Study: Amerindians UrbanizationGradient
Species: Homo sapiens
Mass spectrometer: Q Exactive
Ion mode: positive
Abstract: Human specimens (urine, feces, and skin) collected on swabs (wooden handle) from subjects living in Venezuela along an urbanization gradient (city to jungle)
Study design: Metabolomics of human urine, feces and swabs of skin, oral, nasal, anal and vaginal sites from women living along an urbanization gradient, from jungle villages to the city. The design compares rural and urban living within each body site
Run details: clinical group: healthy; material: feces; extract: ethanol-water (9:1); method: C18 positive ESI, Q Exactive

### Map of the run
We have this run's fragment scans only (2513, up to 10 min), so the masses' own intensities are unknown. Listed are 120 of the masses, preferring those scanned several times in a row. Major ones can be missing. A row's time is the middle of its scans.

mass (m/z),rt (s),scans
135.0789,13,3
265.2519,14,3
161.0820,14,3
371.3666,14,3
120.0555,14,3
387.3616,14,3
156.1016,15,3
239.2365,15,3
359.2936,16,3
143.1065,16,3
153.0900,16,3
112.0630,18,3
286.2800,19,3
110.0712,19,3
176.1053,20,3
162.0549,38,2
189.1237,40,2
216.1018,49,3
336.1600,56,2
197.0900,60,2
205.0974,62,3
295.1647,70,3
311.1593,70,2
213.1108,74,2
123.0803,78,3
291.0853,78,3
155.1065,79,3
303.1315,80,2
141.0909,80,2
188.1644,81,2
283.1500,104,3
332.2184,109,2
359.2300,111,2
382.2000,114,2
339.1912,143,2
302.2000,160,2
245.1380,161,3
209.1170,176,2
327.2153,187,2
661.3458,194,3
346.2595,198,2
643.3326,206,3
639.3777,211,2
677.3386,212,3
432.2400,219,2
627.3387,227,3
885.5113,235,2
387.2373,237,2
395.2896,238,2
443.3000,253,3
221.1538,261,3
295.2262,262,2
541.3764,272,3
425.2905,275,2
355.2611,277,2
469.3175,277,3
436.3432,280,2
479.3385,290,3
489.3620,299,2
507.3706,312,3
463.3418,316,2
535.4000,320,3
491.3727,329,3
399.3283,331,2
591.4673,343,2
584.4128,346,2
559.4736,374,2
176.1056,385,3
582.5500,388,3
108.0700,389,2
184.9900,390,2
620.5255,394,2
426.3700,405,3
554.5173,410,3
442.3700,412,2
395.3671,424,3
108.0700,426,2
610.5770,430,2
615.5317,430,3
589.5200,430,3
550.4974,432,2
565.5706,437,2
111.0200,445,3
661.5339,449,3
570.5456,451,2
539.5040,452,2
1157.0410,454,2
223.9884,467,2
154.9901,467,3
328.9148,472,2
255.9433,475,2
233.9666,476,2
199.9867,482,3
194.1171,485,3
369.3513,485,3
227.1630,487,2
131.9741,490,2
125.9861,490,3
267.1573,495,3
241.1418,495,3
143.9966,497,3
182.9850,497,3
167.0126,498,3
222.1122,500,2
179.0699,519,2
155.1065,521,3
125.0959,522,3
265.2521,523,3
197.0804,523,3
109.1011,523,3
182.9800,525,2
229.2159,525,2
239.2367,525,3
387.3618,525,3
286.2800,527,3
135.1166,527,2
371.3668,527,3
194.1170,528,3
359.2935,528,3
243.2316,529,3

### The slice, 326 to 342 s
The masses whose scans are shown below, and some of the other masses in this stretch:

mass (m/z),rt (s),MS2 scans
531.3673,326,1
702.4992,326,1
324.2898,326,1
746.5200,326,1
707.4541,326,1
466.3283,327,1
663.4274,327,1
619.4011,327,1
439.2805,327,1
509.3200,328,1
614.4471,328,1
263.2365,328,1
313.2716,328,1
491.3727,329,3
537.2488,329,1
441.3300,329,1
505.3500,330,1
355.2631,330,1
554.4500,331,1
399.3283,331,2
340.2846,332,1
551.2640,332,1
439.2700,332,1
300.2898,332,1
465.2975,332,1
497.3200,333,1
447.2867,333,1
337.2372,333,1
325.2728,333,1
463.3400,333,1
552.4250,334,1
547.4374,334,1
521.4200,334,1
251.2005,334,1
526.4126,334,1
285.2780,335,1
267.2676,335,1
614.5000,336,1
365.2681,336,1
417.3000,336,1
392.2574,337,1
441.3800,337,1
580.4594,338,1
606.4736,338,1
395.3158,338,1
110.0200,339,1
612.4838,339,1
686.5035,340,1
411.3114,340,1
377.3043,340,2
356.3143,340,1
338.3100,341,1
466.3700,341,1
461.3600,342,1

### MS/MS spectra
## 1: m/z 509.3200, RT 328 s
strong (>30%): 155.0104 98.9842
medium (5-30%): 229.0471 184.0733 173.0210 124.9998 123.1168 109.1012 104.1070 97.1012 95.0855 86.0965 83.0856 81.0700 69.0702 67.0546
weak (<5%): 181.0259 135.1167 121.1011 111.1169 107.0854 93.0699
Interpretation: Tentatively the lipid LPG O-19:2 (C25H49O8P, [M+H]+). Estimated probability 0.55.
Peak assignments: 67.0546 = C5H7+; 69.0702 = C5H9+; 81.0700 = C6H9+; 83.0856 = C6H11+; 93.0699 = C7H9+; 95.0855 = C7H11+; 97.1012 = C7H13+; 98.9842 = H4O4P+; 109.1012 = C8H13+; 123.1168 = C9H15+; 124.9998 = C2H6O4P+; 155.0104 = C3H8O5P+; 173.0210 = C3H10O6P+; 229.0471 = C6H14O7P+

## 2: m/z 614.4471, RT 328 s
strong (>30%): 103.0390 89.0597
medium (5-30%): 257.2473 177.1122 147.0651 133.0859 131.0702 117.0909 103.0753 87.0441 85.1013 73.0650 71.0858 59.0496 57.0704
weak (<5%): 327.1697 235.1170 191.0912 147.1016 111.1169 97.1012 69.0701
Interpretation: Likely CCCCCCCCCCCCOCCOCCOCCOCCOCCOCCOCCOCCOCC(=O)O or a close isomer (C30H60O11, [M+NH4]+). Estimated probability 0.72.
Peak assignments: 57.0704 = C4H9+; 59.0496 = C3H7O+; 71.0858 = C5H11+; 73.0650 = C4H9O+; 85.1013 = C6H13+; 87.0441 = C4H7O2+; 89.0597 = C4H9O2+; 97.1012 = C7H13+; 103.0390 = C4H7O3+; 103.0753 = C5H11O2+; 117.0909 = C6H13O2+; 131.0702 = C6H11O3+; 147.0651 = C6H11O4+; 147.1016 = C7H15O3+; 177.1122 = C8H17O4+; 257.2473 = C16H33O2+

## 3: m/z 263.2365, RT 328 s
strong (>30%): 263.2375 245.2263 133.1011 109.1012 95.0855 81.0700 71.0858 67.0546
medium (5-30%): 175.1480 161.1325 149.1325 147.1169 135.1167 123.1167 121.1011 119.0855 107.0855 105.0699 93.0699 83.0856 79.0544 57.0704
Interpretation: Composition C18H31O+; not identified further. Estimated probability 1.00.
Peak assignments: 57.0704 = C4H9+; 67.0546 = C5H7+ (loss of C13H24O); 71.0858 = C5H11+ (loss of C13H20O); 79.0544 = C6H7+ (loss of C12H24O); 81.0700 = C6H9+ (loss of C12H22O); 83.0856 = C6H11+ (loss of C12H20O); 93.0699 = C7H9+ (loss of C11H22O); 95.0855 = C7H11+ (loss of C11H20O); 105.0699 = C8H9+ (loss of C10H22O); 107.0855 = C8H11+ (loss of C10H20O); 109.1012 = C8H13+ (loss of C10H18O); 119.0855 = C9H11+ (loss of C9H20O); 123.1167 = C9H15+ (loss of C9H16O); 147.1169 = C11H15+ (loss of C7H16O); 149.1325 = C11H17+ (loss of C7H14O); 161.1325 = C12H17+ (loss of C6H14O); 175.1480 = C13H19+ (loss of C5H12O); 245.2263 = C18H29+ (loss of H2O); 263.2375 = C18H31O+ (precursor)

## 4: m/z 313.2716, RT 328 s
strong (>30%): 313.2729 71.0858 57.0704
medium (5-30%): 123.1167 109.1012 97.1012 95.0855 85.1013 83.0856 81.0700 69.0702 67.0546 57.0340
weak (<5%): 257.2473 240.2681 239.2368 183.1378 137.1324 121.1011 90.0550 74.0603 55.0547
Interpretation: Best ion formula, uncertain: C19H37O3+. This scan alone may not settle the call. Estimated probability 0.66.
Peak assignments: 55.0547 = C4H7+; 57.0340 = C3H5O+; 57.0704 = C4H9+; 67.0546 = C5H7+; 69.0702 = C5H9+; 71.0858 = C5H11+; 81.0700 = C6H9+; 83.0856 = C6H11+; 85.1013 = C6H13+; 95.0855 = C7H11+; 97.1012 = C7H13+; 109.1012 = C8H13+; 123.1167 = C9H15+ (loss of C10H22O3); 137.1324 = C10H17+ (loss of C9H20O3); 183.1378 = C11H19O2+ (loss of C8H18O); 239.2368 = C16H31O+ (loss of C3H6O2); 257.2473 = C16H33O2+ (loss of C3H4O); 313.2729 = C19H37O3+ (precursor)

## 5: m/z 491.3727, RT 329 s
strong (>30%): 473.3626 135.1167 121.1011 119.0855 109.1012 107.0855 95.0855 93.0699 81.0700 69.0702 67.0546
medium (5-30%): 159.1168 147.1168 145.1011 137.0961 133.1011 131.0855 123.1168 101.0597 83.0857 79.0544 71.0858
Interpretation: Level 3: related to the [M+H-H2O]+ ion of Panaxatriol, CC1(C)CCCC(C)(C2CCC3(C)C2C(O)CC2C4(C)CCC(O)C(C)(C)C4C(O)CC23C)O1, with +O2 (+31.9898 Da). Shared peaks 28, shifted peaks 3. Ion formula C30H51O5+. Most simply two more oxygens, position undetermined. The link is tentative.
Peak assignments: 67.0546 = C5H7+; 69.0702 = C5H9+; 79.0544 = C6H7+; 81.0700 = C6H9+; 83.0857 = C6H11+; 93.0699 = C7H9+; 95.0855 = C7H11+; 101.0597 = C5H9O2+; 107.0855 = C8H11+; 109.1012 = C8H13+; 119.0855 = C9H11+; 123.1168 = C9H15+; 131.0855 = C10H11+; 145.1011 = C11H13+; 147.1168 = C11H15+; 159.1168 = C12H15+; 473.3626 = C30H49O4+ (loss of H2O)

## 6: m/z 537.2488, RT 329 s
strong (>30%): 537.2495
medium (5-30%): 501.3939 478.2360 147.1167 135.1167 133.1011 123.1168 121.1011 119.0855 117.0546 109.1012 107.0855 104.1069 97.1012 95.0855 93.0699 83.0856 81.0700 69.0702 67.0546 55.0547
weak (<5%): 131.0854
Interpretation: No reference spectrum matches. Formula: undetermined. Small ions: 147.1167 C11H15+, 131.0854 C10H11+, 123.1168 C9H15+, 119.0855 C9H11+, 117.0546 C5H9O3+, 109.1012 C8H13+, 107.0855 C8H11+, 104.1069 C5H14NO+, 97.1012 C7H13+, 95.0855 C7H11+, 93.0699 C7H9+, 83.0856 C6H11+, 81.0700 C6H9+, 69.0702 C5H9+, 67.0546 C5H7+, 55.0547 C4H7+. Possible markers: 104.1069 (choline).

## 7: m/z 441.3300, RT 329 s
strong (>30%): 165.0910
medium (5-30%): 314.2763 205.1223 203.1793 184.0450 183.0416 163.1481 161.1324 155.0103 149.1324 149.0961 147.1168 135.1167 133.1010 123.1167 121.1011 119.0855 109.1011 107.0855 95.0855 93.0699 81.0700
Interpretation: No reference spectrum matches. Formula: undetermined. Small ions: 163.1481 C12H19+, 161.1324 C12H17+, 149.1324 C11H17+, 147.1168 C11H15+, 123.1167 C9H15+, 119.0855 C9H11+, 109.1011 C8H13+, 107.0855 C8H11+, 95.0855 C7H11+, 93.0699 C7H9+, 81.0700 C6H9+.

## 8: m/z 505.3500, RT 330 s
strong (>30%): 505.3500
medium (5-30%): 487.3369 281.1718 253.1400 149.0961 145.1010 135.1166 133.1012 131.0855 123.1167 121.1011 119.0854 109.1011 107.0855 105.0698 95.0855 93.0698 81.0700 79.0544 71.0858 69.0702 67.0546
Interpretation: C28H50NaO6+; most likely C28H50O6 as [M+Na]+. No structure assigned. Estimated probability 0.78.
Peak assignments: 67.0546 = C5H7+; 69.0702 = C5H9+; 71.0858 = C5H11+; 79.0544 = C6H7+; 81.0700 = C6H9+; 93.0698 = C7H9+; 95.0855 = C7H11+; 105.0698 = C8H9+; 107.0855 = C8H11+; 109.1011 = C8H13+; 119.0854 = C9H11+; 123.1167 = C9H15+; 131.0855 = C10H11+; 145.1010 = C11H13+; 149.0961 = C10H13O+; 253.1400 = C12H22NaO4+; 281.1718 = C14H26NaO4+; 487.3369 = C28H48NaO5+ (loss of H2O); 505.3500 = C28H50NaO6+ (precursor)

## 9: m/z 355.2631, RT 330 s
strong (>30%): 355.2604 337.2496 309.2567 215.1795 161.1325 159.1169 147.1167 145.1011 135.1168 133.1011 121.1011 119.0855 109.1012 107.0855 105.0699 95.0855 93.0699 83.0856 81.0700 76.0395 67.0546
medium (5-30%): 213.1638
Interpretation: Tentatively 12-Ketolithocholic acid, CC(CCC(=O)O)C1CCC2C3CCC4CC(O)CCC4(C)C3CC(=O)C12C (C24H38O4, [M+H-2H2O]+). Estimated probability 0.68.
Possible structures for C24H38O4 [M+H-2H2O]+ (probability): 12-Ketolithocholic acid, CC(CCC(=O)O)C1CCC2C3CCC4CC(O)CCC4(C)C3CC(=O)C12C 0.68; none of these 0.32
Peak assignments: 67.0546 = C5H7+; 81.0700 = C6H9+; 83.0856 = C6H11+; 93.0699 = C7H9+; 95.0855 = C7H11+; 105.0699 = C8H9+; 107.0855 = C8H11+; 109.1012 = C8H13+; 119.0855 = C9H11+; 145.1011 = C11H13+; 147.1167 = C11H15+; 159.1169 = C12H15+ (loss of C12H20O2); 161.1325 = C12H17+ (loss of C12H18O2); 213.1638 = C16H21+ (loss of C8H14O2); 215.1795 = C16H23+ (loss of C8H12O2); 309.2567 = C23H33+ (loss of CH2O2); 355.2604 = C24H35O2+ (precursor)

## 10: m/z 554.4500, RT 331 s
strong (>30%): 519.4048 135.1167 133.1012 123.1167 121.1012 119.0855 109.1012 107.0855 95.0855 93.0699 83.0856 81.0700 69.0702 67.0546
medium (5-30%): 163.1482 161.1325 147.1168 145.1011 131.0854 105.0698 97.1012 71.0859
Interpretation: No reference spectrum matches. Formula: undetermined. Small ions: 163.1482 C12H19+, 161.1325 C12H17+, 147.1168 C11H15+, 145.1011 C11H13+, 131.0854 C10H11+, 123.1167 C9H15+, 119.0855 C9H11+, 109.1012 C8H13+, 107.0855 C8H11+, 105.0698 C8H9+, 97.1012 C7H13+, 95.0855 C7H11+, 93.0699 C7H9+, 83.0856 C6H11+, 81.0700 C6H9+, 71.0859 C5H11+, 69.0702 C5H9+, 67.0546 C5H7+.

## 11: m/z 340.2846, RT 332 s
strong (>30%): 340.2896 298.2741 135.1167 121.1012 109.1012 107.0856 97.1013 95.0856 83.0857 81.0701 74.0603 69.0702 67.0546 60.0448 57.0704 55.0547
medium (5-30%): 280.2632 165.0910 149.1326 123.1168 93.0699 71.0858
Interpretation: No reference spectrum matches. Ranked ion formulas (unconfirmed): C20H38NO3+, score 0.83. The first would be C20H37NO3 as [M+H]+. Assuming C20H38NO3+: assigned product ions: 298.2741 C18H36NO2+, 280.2632 C18H34NO+, 165.0910 C10H13O2+, 149.1326 C11H17+, 123.1168 C9H15+, 109.1012 C8H13+, 107.0856 C8H11+, 97.1013 C7H13+, 95.0856 C7H11+, 93.0699 C7H9+, 83.0857 C6H11+, 81.0701 C6H9+, 74.0603 C3H8NO+, 71.0858 C5H11+, 69.0702 C5H9+, 67.0546 C5H7+, 60.0448 C2H6NO+, 57.0704 C4H9+, 55.0547 C4H7+. Losses from the precursor: C2H2O to 298.2741, C2H4O2 to 280.2632.

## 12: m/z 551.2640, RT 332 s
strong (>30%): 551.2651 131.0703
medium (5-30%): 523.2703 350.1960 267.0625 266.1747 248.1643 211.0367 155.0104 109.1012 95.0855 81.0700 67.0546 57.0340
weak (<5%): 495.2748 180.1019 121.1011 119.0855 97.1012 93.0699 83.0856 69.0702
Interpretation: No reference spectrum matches. Formula: undetermined. Losses from the precursor: CO to 523.2703. Small ions: 109.1012 C8H13+, 95.0855 C7H11+, 81.0700 C6H9+, 67.0546 C5H7+, 57.0340 C3H5O+.

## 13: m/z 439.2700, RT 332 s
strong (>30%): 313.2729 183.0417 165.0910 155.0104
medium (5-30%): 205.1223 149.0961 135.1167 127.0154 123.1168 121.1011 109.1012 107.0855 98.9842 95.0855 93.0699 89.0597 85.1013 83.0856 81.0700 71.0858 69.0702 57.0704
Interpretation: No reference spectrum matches. Formula: undetermined. Small ions: 123.1168 C9H15+, 109.1012 C8H13+, 107.0855 C8H11+, 95.0855 C7H11+, 93.0699 C7H9+, 89.0597 C4H9O2+, 85.1013 C6H13+, 83.0856 C6H11+, 81.0700 C6H9+, 71.0858 C5H11+, 69.0702 C5H9+, 57.0704 C4H9+.

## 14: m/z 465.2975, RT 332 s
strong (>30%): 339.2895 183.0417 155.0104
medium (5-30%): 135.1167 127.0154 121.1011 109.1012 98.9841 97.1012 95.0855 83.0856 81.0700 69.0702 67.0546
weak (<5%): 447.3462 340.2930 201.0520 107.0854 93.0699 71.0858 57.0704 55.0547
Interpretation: Tentatively CCCCCCCCC=CCCCCCCCC(=O)OCC(O)COP(=O)(O)OCC or a related isomer (C23H45O7P, [M+H]+). Estimated probability 0.52. Likely class: Glycerophospholipids.
Peak assignments: 55.0547 = C4H7+; 67.0546 = C5H7+; 69.0702 = C5H9+; 81.0700 = C6H9+; 83.0856 = C6H11+; 93.0699 = C7H9+; 95.0855 = C7H11+; 97.1012 = C7H13+; 98.9841 = H4O4P+; 107.0854 = C8H11+; 109.1012 = C8H13+; 127.0154 = C2H8O4P+; 155.0104 = C3H8O5P+; 183.0417 = C5H12O5P+; 201.0520 = C5H14O6P+; 339.2895 = C21H39O3+ (loss of C2H7O4P)

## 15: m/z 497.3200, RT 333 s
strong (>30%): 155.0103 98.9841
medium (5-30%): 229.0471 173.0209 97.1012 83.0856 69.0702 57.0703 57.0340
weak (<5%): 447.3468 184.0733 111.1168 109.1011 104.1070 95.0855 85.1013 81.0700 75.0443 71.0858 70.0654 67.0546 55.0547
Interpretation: Probably LPG O-18:1, C24H49O8P, as [M+H]+. This scan alone may not settle the call. Estimated probability 0.73.
Peak assignments: 57.0340 = C3H5O+; 57.0703 = C4H9+; 69.0702 = C5H9+; 71.0858 = C5H11+; 81.0700 = C6H9+; 83.0856 = C6H11+; 95.0855 = C7H11+; 97.1012 = C7H13+; 98.9841 = H4O4P+; 155.0103 = C3H8O5P+; 173.0209 = C3H10O6P+; 229.0471 = C6H14O7P+

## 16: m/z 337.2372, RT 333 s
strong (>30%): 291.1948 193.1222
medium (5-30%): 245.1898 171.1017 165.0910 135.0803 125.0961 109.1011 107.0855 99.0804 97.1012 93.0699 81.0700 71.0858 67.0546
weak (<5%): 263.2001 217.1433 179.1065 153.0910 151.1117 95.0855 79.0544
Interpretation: Tentatively the lipid FA 18:4;O2 ethyl ester (C20H32O4, [M+H]+). Estimated probability 0.57.
Peak assignments: 67.0546 = C5H7+; 71.0858 = C5H11+; 81.0700 = C6H9+; 93.0699 = C7H9+; 95.0855 = C7H11+; 97.1012 = C7H13+; 99.0804 = C6H11O+; 107.0855 = C8H11+; 109.1011 = C8H13+; 125.0961 = C8H13O+; 135.0803 = C9H11O+; 151.1117 = C10H15O+ (loss of C10H18O3); 153.0910 = C9H13O2+ (loss of C11H20O2); 165.0910 = C10H13O2+ (loss of C10H20O2); 171.1017 = C9H15O3+ (loss of C11H18O); 193.1222 = C12H17O2+ (loss of C8H16O2); 217.1433 = C11H21O4+ (loss of C9H12); 245.1898 = C17H25O+ (loss of C3H8O3); 291.1948 = C18H27O3+ (loss of C2H6O)

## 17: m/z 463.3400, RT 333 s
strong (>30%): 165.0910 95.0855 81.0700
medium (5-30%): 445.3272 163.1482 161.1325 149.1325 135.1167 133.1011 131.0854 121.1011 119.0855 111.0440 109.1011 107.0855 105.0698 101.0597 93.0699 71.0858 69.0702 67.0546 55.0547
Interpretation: Composition C28H47O5+; not identified further. This scan alone may not settle the call. Estimated probability 0.91.
Peak assignments: 55.0547 = C4H7+; 67.0546 = C5H7+; 69.0702 = C5H9+; 71.0858 = C5H11+; 81.0700 = C6H9+; 93.0699 = C7H9+; 95.0855 = C7H11+; 101.0597 = C5H9O2+; 105.0698 = C8H9+; 107.0855 = C8H11+; 109.1011 = C8H13+; 111.0440 = C6H7O2+; 119.0855 = C9H11+; 131.0854 = C10H11+; 149.1325 = C11H17+; 161.1325 = C12H17+; 163.1482 = C12H19+; 165.0910 = C10H13O2+

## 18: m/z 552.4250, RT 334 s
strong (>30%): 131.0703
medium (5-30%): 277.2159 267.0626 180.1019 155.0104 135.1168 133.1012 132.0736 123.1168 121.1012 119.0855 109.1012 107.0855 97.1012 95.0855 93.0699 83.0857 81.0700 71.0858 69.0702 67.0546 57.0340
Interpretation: Best ion formula, uncertain: C32H58NO6+. Estimated probability 0.53.
Peak assignments: 57.0340 = C3H5O+; 67.0546 = C5H7+; 69.0702 = C5H9+; 71.0858 = C5H11+; 81.0700 = C6H9+; 83.0857 = C6H11+; 93.0699 = C7H9+; 95.0855 = C7H11+; 97.1012 = C7H13+; 107.0855 = C8H11+; 109.1012 = C8H13+; 119.0855 = C9H11+; 123.1168 = C9H15+; 131.0703 = C6H11O3+; 180.1019 = C10H14NO2+; 277.2159 = C18H29O2+

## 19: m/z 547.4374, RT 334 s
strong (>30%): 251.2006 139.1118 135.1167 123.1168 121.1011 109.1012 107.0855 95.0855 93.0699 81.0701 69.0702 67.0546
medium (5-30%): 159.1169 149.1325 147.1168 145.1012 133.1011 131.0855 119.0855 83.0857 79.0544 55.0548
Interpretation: Best ion formula, uncertain: C34H59O5+.
Peak assignments: 55.0548 = C4H7+; 67.0546 = C5H7+; 69.0702 = C5H9+; 79.0544 = C6H7+; 81.0701 = C6H9+; 83.0857 = C6H11+; 93.0699 = C7H9+; 95.0855 = C7H11+; 107.0855 = C8H11+; 109.1012 = C8H13+; 119.0855 = C9H11+; 123.1168 = C9H15+; 131.0855 = C10H11+; 139.1118 = C9H15O+; 145.1012 = C11H13+; 147.1168 = C11H15+; 149.1325 = C11H17+; 159.1169 = C12H15+; 251.2006 = C16H27O2+

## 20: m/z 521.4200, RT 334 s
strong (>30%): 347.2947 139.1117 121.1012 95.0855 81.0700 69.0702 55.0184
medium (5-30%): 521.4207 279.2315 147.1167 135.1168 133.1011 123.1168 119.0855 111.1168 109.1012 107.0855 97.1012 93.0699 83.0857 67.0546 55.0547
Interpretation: C32H57O5+; most likely C32H56O5 as [M+H]+. No structure assigned. Estimated probability 0.71.
Peak assignments: 55.0184 = C3H3O+; 55.0547 = C4H7+; 67.0546 = C5H7+; 69.0702 = C5H9+; 81.0700 = C6H9+; 83.0857 = C6H11+; 93.0699 = C7H9+; 95.0855 = C7H11+; 97.1012 = C7H13+; 107.0855 = C8H11+; 109.1012 = C8H13+; 111.1168 = C8H15+; 119.0855 = C9H11+; 123.1168 = C9H15+; 139.1117 = C9H15O+; 147.1167 = C11H15+; 279.2315 = C18H31O2+; 347.2947 = C23H39O2+ (loss of C9H18O3); 521.4207 = C32H57O5+ (precursor)

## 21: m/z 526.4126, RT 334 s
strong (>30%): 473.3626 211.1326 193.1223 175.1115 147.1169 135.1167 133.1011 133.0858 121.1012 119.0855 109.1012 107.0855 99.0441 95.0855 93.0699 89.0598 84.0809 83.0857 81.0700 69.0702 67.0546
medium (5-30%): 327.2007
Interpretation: Composition C30H56NO6+; not identified further. Estimated probability 0.95.
Peak assignments: 67.0546 = C5H7+; 69.0702 = C5H9+; 81.0700 = C6H9+; 83.0857 = C6H11+; 93.0699 = C7H9+; 95.0855 = C7H11+; 99.0441 = C5H7O2+; 107.0855 = C8H11+; 109.1012 = C8H13+; 119.0855 = C9H11+; 147.1169 = C11H15+; 175.1115 = C12H15O+; 193.1223 = C12H17O2+; 211.1326 = C12H19O3+; 473.3626 = C30H49O4+ (loss of 2 H2O + NH3)

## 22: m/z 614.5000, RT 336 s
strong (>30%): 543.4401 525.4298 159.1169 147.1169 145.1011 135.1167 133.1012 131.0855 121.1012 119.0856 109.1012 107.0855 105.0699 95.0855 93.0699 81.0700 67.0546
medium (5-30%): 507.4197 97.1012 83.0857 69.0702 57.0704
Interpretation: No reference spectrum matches. Ranked ion formulas (unconfirmed): C35H68NO7+, score 0.49. Small ions: 159.1169 C12H15+, 147.1169 C11H15+, 145.1011 C11H13+, 131.0855 C10H11+, 119.0856 C9H11+, 109.1012 C8H13+, 107.0855 C8H11+, 105.0699 C8H9+, 97.1012 C7H13+, 95.0855 C7H11+, 93.0699 C7H9+, 83.0857 C6H11+, 81.0700 C6H9+, 69.0702 C5H9+, 67.0546 C5H7+, 57.0704 C4H9+.

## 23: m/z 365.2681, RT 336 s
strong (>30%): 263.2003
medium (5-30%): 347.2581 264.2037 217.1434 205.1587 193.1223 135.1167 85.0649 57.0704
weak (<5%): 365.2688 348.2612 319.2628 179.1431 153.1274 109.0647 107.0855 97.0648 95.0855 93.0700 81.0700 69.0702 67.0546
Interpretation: Composition C22H37O4+; not identified further. Estimated probability 0.97.
Peak assignments: 57.0704 = C4H9+; 69.0702 = C5H9+; 85.0649 = C5H9O+; 109.0647 = C7H9O+; 179.1431 = C12H19O+ (loss of C10H18O3); 193.1223 = C12H17O2+ (loss of C10H20O2); 205.1587 = C14H21O+ (loss of C8H16O3); 217.1434 = C11H21O4+ (loss of C11H16); 263.2003 = C17H27O2+ (loss of C5H10O2); 347.2581 = C22H35O3+ (loss of H2O); 365.2688 = C22H37O4+ (precursor)

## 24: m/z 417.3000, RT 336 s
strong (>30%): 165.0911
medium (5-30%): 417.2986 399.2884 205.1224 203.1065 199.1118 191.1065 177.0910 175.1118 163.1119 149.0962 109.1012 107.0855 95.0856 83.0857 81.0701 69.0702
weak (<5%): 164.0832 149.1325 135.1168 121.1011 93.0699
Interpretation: Composition C26H41O4+; not identified further. Estimated probability 1.00.
Peak assignments: 69.0702 = C5H9+; 81.0701 = C6H9+; 83.0857 = C6H11+; 93.0699 = C7H9+; 95.0856 = C7H11+; 107.0855 = C8H11+; 109.1012 = C8H13+; 149.0962 = C10H13O+; 149.1325 = C11H17+; 163.1119 = C11H15O+; 165.0911 = C10H13O2+; 175.1118 = C12H15O+; 177.0910 = C11H13O2+; 191.1065 = C12H15O2+; 199.1118 = C14H15O+; 203.1065 = C13H15O2+; 205.1224 = C13H17O2+; 399.2884 = C26H39O3+ (loss of H2O); 417.2986 = C26H41O4+ (precursor)

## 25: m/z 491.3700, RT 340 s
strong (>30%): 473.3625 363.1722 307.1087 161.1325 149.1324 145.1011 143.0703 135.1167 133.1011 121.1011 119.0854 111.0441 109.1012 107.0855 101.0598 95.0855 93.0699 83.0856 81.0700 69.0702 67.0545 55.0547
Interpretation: Composition C30H51O5+; not identified further. Estimated probability 1.00.
Peak assignments: 55.0547 = C4H7+; 67.0545 = C5H7+; 69.0702 = C5H9+; 81.0700 = C6H9+; 83.0856 = C6H11+; 93.0699 = C7H9+; 95.0855 = C7H11+; 101.0598 = C5H9O2+; 107.0855 = C8H11+; 109.1012 = C8H13+; 111.0441 = C6H7O2+; 119.0854 = C9H11+; 143.0703 = C7H11O3+; 145.1011 = C11H13+; 149.1324 = C11H17+; 161.1325 = C12H17+; 473.3625 = C30H49O4+ (loss of H2O)

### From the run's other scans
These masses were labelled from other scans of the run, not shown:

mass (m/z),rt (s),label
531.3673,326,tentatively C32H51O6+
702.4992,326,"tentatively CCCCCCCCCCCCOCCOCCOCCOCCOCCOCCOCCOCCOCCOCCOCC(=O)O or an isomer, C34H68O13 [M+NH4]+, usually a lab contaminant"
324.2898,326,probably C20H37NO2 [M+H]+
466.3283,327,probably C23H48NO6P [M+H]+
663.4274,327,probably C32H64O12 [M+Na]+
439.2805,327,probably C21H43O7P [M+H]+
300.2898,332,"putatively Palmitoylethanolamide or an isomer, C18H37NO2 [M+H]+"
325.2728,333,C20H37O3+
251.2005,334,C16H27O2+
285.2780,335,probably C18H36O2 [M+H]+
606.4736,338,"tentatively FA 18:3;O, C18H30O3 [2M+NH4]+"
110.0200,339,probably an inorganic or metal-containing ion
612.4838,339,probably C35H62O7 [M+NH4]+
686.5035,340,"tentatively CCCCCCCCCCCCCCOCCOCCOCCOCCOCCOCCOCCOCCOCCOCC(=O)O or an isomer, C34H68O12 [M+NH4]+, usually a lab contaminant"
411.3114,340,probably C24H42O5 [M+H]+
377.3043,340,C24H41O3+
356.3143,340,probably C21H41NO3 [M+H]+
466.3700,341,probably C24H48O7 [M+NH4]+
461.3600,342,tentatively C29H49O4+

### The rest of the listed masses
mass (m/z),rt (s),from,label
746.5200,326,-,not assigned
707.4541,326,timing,"probably [M+Na]+ of the molecule that gives 702.4992 (C34H68O13), usually a lab contaminant"
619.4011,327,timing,"probably [M+Na]+ of the molecule that gives 614.4471 (likely CCCCCCCCCCCCOCCOCCOCCOCCOCCOCCOCCOCCOCC(=O)O or an isomer), usually a lab contaminant"
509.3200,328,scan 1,"tentatively LPG O-19:2, C25H49O8P [M+H]+"
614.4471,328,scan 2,"likely CCCCCCCCCCCCOCCOCCOCCOCCOCCOCCOCCOCCOCC(=O)O or an isomer, C30H60O11 [M+NH4]+, usually a lab contaminant"
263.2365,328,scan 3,C18H31O+
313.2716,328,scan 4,tentatively C19H37O3+
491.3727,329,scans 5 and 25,C30H51O5+
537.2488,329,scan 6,not assigned
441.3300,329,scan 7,not assigned
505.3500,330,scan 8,probably C28H50O6 [M+Na]+
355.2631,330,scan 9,"tentatively 12-Ketolithocholic acid, C24H38O4 [M+H-2H2O]+"
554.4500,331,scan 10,not assigned
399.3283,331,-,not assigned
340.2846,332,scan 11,not assigned
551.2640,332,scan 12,not assigned
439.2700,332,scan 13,not assigned
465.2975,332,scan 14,"tentatively CCCCCCCCC=CCCCCCCCC(=O)OCC(O)COP(=O)(O)OCC or an isomer, C23H45O7P [M+H]+"
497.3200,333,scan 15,"likely LPG O-18:1, C24H49O8P [M+H]+"
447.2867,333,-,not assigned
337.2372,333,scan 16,"tentatively FA 18:4;O2 ethyl ester, C20H32O4 [M+H]+"
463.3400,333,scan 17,probably C28H47O5+
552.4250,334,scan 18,tentatively C32H58NO6+
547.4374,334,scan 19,tentatively C34H59O5+
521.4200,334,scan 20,probably C32H56O5 [M+H]+
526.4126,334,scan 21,C30H56NO6+
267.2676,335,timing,probably [M+H-H2O]+ of the molecule that gives 285.2780 (C18H36O2)
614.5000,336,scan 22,not assigned
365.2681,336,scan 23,C22H37O4+
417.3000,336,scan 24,C26H41O4+
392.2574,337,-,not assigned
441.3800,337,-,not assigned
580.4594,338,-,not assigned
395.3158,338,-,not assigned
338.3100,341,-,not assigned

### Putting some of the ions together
- At 326 s, 2 masses probably come from one molecule, tentatively CCCCCCCCCCCCOCCOCCOCCOCCOCCOCCOCCOCCOCCOCCOCC(=O)O or an isomer (C34H68O13), usually a lab contaminant: 702.4992 [M+NH4]+ and 707.4541 [M+Na]+.
- At 328 s, 2 masses probably come from one molecule, likely CCCCCCCCCCCCOCCOCCOCCOCCOCCOCCOCCOCCOCC(=O)O or an isomer (C30H60O11), usually a lab contaminant: 614.4471 [M+NH4]+ and 619.4011 [M+Na]+.
- At 335 s, 2 masses probably come from one molecule, C18H36O2: 285.2780 [M+H]+ and 267.2676 [M+H-H2O]+.